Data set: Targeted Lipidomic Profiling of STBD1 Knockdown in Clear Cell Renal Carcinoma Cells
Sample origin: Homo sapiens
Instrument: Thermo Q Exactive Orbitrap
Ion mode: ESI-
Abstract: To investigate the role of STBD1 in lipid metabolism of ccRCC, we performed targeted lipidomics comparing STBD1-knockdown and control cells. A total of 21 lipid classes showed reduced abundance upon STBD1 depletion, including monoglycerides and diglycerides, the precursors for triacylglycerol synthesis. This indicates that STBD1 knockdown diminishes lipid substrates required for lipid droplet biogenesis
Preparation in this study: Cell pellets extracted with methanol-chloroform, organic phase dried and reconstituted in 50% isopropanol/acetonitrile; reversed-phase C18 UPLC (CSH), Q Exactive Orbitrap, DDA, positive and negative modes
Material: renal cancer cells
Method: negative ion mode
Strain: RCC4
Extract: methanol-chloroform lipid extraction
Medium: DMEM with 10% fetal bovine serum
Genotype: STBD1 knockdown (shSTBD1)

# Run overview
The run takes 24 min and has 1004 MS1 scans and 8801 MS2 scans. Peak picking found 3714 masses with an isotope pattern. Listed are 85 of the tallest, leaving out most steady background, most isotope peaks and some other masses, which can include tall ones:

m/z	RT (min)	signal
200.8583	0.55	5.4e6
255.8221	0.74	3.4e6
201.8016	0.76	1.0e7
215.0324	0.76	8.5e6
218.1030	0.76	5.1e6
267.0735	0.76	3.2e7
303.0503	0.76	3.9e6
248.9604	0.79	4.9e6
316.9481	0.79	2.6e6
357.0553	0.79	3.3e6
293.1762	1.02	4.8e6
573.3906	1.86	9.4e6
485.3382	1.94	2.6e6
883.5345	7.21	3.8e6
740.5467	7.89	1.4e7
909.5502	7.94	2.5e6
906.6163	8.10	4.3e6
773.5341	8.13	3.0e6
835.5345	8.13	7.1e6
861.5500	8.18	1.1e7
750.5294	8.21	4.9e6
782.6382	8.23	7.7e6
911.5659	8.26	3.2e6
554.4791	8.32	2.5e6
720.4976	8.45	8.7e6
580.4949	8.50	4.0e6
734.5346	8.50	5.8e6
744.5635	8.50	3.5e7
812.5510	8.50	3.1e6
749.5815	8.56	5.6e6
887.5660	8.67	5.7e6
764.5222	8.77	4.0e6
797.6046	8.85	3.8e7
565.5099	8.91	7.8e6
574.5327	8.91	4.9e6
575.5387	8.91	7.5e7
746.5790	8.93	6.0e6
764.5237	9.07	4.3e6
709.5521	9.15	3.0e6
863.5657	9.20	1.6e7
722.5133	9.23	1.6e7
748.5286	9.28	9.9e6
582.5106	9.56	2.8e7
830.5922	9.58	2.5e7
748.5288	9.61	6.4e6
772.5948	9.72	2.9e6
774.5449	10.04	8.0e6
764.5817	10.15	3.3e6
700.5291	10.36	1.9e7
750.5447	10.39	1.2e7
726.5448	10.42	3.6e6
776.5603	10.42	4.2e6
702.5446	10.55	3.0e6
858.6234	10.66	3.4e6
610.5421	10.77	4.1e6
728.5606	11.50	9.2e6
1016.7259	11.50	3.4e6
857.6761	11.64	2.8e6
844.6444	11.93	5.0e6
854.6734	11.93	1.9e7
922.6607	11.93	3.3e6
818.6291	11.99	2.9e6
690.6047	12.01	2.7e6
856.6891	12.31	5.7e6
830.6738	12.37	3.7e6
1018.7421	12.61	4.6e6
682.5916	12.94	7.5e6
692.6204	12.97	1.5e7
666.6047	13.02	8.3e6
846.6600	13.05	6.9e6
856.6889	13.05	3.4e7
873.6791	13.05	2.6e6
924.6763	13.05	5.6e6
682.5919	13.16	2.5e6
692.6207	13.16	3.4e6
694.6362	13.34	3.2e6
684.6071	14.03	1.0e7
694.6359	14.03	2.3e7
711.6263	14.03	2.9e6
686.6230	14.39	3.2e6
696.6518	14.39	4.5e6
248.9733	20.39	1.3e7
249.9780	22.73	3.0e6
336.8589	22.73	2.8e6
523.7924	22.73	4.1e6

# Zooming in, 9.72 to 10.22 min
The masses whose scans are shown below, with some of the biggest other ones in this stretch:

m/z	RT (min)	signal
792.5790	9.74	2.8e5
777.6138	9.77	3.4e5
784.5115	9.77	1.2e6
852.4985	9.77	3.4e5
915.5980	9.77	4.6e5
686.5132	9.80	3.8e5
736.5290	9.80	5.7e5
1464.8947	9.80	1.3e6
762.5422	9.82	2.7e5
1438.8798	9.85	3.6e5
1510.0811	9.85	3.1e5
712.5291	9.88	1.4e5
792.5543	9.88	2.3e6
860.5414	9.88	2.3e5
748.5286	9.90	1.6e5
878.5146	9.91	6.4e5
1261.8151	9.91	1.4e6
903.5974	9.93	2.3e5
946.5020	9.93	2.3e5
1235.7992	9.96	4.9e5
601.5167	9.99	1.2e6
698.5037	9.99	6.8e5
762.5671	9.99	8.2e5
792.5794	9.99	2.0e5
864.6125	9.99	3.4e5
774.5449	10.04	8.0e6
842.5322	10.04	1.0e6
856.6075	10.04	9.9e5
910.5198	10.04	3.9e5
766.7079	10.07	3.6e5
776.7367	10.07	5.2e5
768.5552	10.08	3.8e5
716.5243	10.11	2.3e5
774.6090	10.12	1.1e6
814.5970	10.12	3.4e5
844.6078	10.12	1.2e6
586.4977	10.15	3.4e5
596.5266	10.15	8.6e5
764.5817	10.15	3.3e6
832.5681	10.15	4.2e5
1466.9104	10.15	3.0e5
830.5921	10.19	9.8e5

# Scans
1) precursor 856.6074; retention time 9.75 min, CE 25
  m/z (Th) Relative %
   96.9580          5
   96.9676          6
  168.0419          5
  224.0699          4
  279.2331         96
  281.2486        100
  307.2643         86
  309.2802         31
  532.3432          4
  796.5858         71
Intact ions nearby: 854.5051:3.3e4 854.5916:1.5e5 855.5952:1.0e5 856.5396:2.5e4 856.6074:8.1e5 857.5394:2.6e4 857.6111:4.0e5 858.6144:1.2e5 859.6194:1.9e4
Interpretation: [M+HCOO]- of PC 38:3, C46H86NO8P (rule-based lipid annotation). Sum composition; the individual chains are not resolved.
Peak assignments:
224.0699 = C7H15NO5P-
279.2331 = C18H31O2-
281.2486 = C18H33O2-
307.2643 = C20H35O2-
309.2802 = C20H37O2-
796.5858 = C45H83NO8P-

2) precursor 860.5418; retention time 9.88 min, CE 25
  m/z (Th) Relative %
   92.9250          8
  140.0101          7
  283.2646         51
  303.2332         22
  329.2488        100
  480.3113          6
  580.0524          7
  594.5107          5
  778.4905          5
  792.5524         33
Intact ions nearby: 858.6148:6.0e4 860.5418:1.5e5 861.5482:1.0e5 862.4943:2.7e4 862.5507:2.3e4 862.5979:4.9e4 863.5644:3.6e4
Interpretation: Likely the lipid PE 40:5 (C45H80NO8P, [M-H+HCOONa]-). Another ion of the same compound would help confirm this. (p = 0.86).
Peak assignments:
283.2646 = C18H35O2-
303.2332 = C20H31O2-
329.2488 = C22H33O2-
480.3113 = C30H42NO4-
594.5107 = C36H68NO5-

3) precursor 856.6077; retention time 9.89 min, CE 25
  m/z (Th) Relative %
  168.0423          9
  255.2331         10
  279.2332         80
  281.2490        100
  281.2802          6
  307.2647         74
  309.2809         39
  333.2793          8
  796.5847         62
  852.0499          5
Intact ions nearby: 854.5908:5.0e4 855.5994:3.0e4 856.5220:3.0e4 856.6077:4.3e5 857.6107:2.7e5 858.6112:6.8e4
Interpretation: PC 38:3, C46H86NO8P, [M+HCOO]-; phosphatidylcholine by its class-specific fragments.
Peak assignments:
168.0423 = C4H11NO4P-
255.2331 = C16H31O2-
279.2332 = C18H31O2-
281.2490 = C18H33O2-
307.2647 = C20H35O2-
333.2793 = C22H37O2-
796.5847 = C45H83NO8P-

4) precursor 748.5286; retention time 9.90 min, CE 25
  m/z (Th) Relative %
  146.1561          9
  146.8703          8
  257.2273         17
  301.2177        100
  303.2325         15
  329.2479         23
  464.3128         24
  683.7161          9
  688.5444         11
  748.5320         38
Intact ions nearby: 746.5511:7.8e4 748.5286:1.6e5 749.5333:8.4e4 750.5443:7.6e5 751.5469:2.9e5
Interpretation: Likely formula C43H76NO7P ([M-H]-, ion C43H75NO7P-). (p = 0.95). Class: Glycerophospholipids.
Peak assignments:
257.2273 = C19H29-
301.2177 = C20H29O2-
303.2325 = C20H31O2-
329.2479 = C22H33O2-
748.5320 = C43H75NO7P- (precursor)

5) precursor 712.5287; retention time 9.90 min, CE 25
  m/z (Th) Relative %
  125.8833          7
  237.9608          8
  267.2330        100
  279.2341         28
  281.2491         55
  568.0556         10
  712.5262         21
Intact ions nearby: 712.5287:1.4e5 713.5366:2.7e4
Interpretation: Best ion formula, uncertain: C40H75NO7P-.
Peak assignments:
267.2330 = C17H31O2-
281.2491 = C18H33O2-
712.5262 = C40H75NO7P- (precursor)

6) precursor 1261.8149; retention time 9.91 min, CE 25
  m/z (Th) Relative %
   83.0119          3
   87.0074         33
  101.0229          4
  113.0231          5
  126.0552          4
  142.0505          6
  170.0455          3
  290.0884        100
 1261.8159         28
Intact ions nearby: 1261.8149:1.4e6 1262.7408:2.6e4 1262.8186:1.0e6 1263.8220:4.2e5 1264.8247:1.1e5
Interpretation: Likely formula C65H118N2O21 ([M-H]-, ion C65H117N2O21-). (p = 0.90).
Ranked candidates for C65H118N2O21 [M-H]-:
GM3 d18:1/24:1, CCCCCCCCC=CCCCCCCCCCCCCCC(=O)NC(COC1OC(CO)C(OC2OC(CO)C(O)C(OC3(C(=O)O)CC(O)C(NC(C)=O)C(C(O)C(O)CO)O3)C2O)C(O)C1O)C(O)C=CCCCCCCCCCCCCC 0.18
GM3 d20:1/22:1, CCCCCCCCC=CCCCCCCCCCCCC(=O)NC(COC1OC(CO)C(OC2OC(CO)C(O)C(OC3(C(=O)O)CC(O)C(NC(C)=O)C(C(O)C(O)CO)O3)C2O)C(O)C1O)C(O)C=CCCCCCCCCCCCCCCC 0.12
CCCCCCC=CCCCCCCCCCC(=O)NC(COC1OC(CO)C(OC2OC(CO)C(O)C(OC3(C(=O)O)CC(O)C(NC(C)=O)C(C(O)C(O)CO)O3)C2O)C(O)C1O)C(O)C=CCCCCCCCCCCCCCCCCCCC 0.04
something else 0.66
Peak assignments:
142.0505 = C6H8NO3-
290.0884 = C11H16NO8-
1261.8159 = C65H117N2O21- (precursor)

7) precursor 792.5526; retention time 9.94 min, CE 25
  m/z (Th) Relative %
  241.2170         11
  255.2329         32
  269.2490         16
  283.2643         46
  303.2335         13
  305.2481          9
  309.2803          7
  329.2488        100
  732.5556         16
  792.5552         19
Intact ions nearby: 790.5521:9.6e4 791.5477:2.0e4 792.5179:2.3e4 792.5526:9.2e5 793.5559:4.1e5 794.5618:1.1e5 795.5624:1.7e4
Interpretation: Comes out with scan 2, and the two masses fit one molecule, C45H80NO8P, as [M-H+HCOONa]- there and [M-H]- here. Lipid: PE 18:0_22:5 (C45H80NO8P, [M-H]-).
Peak assignments:
241.2170 = C15H29O2-
255.2329 = C16H31O2-
269.2490 = C17H33O2-
283.2643 = C18H35O2-
303.2335 = C20H31O2-
305.2481 = C20H33O2-
309.2803 = C20H37O2-
329.2488 = C22H33O2-
792.5552 = C45H79NO8P- (precursor)

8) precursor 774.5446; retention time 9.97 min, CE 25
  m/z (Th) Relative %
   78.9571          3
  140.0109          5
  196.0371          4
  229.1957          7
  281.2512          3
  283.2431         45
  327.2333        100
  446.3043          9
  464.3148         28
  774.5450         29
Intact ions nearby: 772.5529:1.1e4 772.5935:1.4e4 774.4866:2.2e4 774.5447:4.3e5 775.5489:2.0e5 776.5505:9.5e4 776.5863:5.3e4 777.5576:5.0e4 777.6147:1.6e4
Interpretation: Composition C45H77NO7P-; not identified further. (p = 1.00).
Peak assignments:
140.0109 = C2H7NO4P-
196.0371 = C5H11NO5P-
229.1957 = C17H25-
283.2431 = C21H31-
327.2333 = C22H31O2-
446.3043 = C23H45NO5P-
464.3148 = C23H47NO6P-
774.5450 = C45H77NO7P- (precursor)

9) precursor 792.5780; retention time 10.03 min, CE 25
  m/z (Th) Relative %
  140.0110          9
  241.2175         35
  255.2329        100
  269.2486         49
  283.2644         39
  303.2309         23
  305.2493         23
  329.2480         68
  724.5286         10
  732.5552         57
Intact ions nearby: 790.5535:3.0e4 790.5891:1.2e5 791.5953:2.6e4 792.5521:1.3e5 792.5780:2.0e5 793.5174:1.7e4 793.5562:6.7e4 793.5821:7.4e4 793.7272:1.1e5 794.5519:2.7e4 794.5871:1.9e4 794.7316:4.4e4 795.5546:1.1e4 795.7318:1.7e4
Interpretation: [M+HCOO]- of PC 33:0, C41H82NO8P (rule-based lipid annotation). Only the total of carbons and double bonds is known.
Peak assignments:
140.0110 = C2H7NO4P-
241.2175 = C15H29O2-
255.2329 = C16H31O2-
269.2486 = C17H33O2-
283.2644 = C18H35O2-
305.2493 = C20H33O2-
329.2480 = C22H33O2-
724.5286 = C41H75NO7P-
732.5552 = C40H79NO8P-

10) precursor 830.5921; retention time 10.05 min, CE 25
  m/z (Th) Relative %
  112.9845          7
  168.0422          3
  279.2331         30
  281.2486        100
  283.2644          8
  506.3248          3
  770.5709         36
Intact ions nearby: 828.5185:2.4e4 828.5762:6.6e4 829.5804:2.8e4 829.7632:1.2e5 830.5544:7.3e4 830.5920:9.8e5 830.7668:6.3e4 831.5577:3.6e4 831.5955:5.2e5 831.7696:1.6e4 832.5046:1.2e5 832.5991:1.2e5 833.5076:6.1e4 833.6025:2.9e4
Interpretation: PC 18:1_18:1, C44H84NO8P, [M+HCOO]-; phosphatidylcholine by its class-specific fragments.
Peak assignments:
279.2331 = C18H31O2-
281.2486 = C18H33O2-
283.2644 = C18H35O2-
770.5709 = C43H81NO8P-

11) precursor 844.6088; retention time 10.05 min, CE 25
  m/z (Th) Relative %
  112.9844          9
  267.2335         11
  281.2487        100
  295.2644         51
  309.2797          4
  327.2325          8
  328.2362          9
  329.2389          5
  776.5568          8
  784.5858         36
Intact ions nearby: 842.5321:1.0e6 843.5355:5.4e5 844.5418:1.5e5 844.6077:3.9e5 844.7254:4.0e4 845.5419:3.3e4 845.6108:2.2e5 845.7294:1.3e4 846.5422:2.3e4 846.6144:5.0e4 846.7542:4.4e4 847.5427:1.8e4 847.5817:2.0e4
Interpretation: Level 3: PC 18:1_19:1 | C45H86NO8P | [M+HCOO]-.
Peak assignments:
267.2335 = C17H31O2-
281.2487 = C18H33O2-
295.2644 = C19H35O2-
309.2797 = C20H37O2-
327.2325 = C22H31O2-
784.5858 = C44H83NO8P-

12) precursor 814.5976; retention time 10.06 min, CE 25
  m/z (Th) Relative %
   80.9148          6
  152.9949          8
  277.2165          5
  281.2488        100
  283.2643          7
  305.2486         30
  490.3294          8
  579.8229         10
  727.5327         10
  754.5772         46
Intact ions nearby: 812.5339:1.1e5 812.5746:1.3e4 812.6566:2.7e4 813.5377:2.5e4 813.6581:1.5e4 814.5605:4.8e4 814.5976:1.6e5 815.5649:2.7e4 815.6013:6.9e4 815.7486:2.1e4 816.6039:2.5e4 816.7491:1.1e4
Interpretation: Likely formula C44H84NO7P ([M+HCOO]-, ion C45H85NO9P-). (p = 0.94). Class: Glycerophospholipids.
Peak assignments:
152.9949 = C3H6O5P-
277.2165 = C18H29O2-
281.2488 = C18H33O2-
283.2643 = C18H35O2-
305.2486 = C20H33O2-
490.3294 = C25H49NO6P-
727.5327 = C44H74NO5P-•
754.5772 = C43H81NO7P-

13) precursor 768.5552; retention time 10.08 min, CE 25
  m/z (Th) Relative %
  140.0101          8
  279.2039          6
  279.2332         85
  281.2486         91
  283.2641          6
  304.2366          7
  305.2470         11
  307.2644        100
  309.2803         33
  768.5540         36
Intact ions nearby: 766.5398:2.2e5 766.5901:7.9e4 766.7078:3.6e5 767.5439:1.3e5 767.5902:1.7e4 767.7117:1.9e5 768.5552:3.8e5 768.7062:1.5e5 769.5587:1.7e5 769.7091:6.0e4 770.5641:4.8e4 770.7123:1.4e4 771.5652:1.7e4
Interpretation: Likely formula C43H80NO8P ([M-H]-, ion C43H79NO8P-). (p = 0.96).
Peak assignments:
279.2332 = C18H31O2-
281.2486 = C18H33O2-
283.2641 = C18H35O2-
307.2644 = C20H35O2-
309.2803 = C20H37O2-
768.5540 = C43H79NO8P- (precursor)

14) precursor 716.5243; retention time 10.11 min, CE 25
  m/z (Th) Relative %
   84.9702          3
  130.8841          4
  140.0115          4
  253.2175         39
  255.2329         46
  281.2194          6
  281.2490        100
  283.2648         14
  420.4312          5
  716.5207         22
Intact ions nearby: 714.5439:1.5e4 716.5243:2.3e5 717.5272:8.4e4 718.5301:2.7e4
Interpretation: [M-H]- of PE 16:0_18:1, C39H76NO8P (rule-based lipid annotation).
Peak assignments:
253.2175 = C16H29O2-
255.2329 = C16H31O2-
281.2490 = C18H33O2-
283.2648 = C18H35O2-
716.5207 = C39H75NO8P- (precursor)

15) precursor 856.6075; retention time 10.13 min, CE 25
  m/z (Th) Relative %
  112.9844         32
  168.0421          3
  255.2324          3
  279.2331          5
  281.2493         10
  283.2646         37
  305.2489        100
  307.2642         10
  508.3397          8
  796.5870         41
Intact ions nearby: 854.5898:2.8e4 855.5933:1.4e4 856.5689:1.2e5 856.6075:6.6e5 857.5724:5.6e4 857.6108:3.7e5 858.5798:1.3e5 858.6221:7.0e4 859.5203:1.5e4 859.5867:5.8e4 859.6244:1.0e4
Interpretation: Lipid: PC 18:0_20:3 (C46H86NO8P, [M+HCOO]-).
Peak assignments:
279.2331 = C18H31O2-
281.2493 = C18H33O2-
283.2646 = C18H35O2-
305.2489 = C20H33O2-
307.2642 = C20H35O2-
508.3397 = C25H51NO7P-
796.5870 = C45H83NO8P-

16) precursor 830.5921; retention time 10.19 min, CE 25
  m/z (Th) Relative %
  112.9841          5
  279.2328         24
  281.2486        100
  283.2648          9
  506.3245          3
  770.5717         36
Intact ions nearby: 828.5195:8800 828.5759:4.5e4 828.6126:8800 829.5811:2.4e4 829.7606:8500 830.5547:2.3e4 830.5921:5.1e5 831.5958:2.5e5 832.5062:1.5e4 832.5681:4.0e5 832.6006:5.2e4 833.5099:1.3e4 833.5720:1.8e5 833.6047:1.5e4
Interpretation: [M+HCOO]- of PC 18:1_18:1, C44H84NO8P (rule-based lipid annotation).
Peak assignments:
279.2328 = C18H31O2-
281.2486 = C18H33O2-
283.2648 = C18H35O2-
770.5717 = C43H81NO8P-

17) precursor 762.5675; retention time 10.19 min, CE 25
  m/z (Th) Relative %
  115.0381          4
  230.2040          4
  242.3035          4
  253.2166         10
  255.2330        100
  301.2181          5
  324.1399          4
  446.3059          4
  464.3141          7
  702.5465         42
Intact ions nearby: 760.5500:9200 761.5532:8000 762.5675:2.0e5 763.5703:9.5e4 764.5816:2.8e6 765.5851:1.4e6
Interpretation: Composition C41H81NO9P-; not identified further. (p = 0.96). Class: Glycerophospholipids.
Peak assignments:
253.2166 = C16H29O2-
255.2330 = C16H31O2-
301.2181 = C20H29O2-
464.3141 = C23H47NO6P-

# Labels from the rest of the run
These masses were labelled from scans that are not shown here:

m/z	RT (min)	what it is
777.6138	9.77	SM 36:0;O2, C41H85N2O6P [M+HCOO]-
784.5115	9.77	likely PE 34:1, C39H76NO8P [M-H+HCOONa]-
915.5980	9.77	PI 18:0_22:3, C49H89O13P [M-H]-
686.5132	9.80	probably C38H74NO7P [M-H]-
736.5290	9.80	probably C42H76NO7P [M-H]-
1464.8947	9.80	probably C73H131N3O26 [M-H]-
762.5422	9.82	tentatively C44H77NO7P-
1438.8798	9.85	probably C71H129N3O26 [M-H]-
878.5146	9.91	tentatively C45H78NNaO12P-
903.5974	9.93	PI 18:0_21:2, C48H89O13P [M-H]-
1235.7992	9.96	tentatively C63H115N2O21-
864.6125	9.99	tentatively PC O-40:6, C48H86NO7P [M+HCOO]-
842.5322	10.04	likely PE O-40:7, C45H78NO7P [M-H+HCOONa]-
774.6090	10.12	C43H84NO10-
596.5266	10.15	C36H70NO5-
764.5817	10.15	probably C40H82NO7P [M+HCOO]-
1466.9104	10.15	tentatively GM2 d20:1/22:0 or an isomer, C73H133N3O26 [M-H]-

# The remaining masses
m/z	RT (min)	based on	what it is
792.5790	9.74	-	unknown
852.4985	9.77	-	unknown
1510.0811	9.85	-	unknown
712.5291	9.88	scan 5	tentatively C40H75NO7P-
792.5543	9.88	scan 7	PE 18:0_22:5, C45H80NO8P [M-H]-
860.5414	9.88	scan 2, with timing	probably [M-H+HCOONa]- of the molecule that gives 792.5543 (PE 18:0_22:5)
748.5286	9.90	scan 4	probably C43H76NO7P [M-H]-
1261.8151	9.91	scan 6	probably C65H118N2O21 [M-H]-
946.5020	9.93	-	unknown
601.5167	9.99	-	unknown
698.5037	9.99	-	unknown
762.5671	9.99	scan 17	C41H81NO9P-
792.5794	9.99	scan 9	PC 33:0, C41H82NO8P [M+HCOO]-
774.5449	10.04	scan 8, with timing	probably [M-H]- of the molecule that gives 842.5322 (likely PE O-40:7)
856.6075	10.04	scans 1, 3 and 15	PC 38:3, C46H86NO8P [M+HCOO]-
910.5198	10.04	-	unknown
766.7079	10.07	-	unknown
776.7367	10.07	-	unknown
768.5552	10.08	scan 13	probably C43H80NO8P [M-H]-
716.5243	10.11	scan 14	PE 16:0_18:1, C39H76NO8P [M-H]-
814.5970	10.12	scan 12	probably C44H84NO7P [M+HCOO]-
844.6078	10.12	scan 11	PC 18:1_19:1, C45H86NO8P [M+HCOO]-
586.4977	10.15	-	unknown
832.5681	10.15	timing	probably [M+HCOO+HCOONa]- of the molecule that gives 764.5817 (C40H82NO7P)
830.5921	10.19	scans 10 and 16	PC 18:1_18:1, C44H84NO8P [M+HCOO]-

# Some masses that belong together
- At 9.88 min, 2 masses probably come from one molecule, PE 18:0_22:5 (C45H80NO8P): 792.5543 [M-H]- and 860.5414 [M-H+HCOONa]-.
- At 10.04 min, 2 masses probably come from one molecule, likely PE O-40:7 (C45H78NO7P): 842.5322 [M-H+HCOONa]- and 774.5449 [M-H]-.
- At 10.15 min, 2 masses probably come from one molecule, C40H82NO7P: 764.5817 [M+HCOO]- and 832.5681 [M+HCOO+HCOONa]-.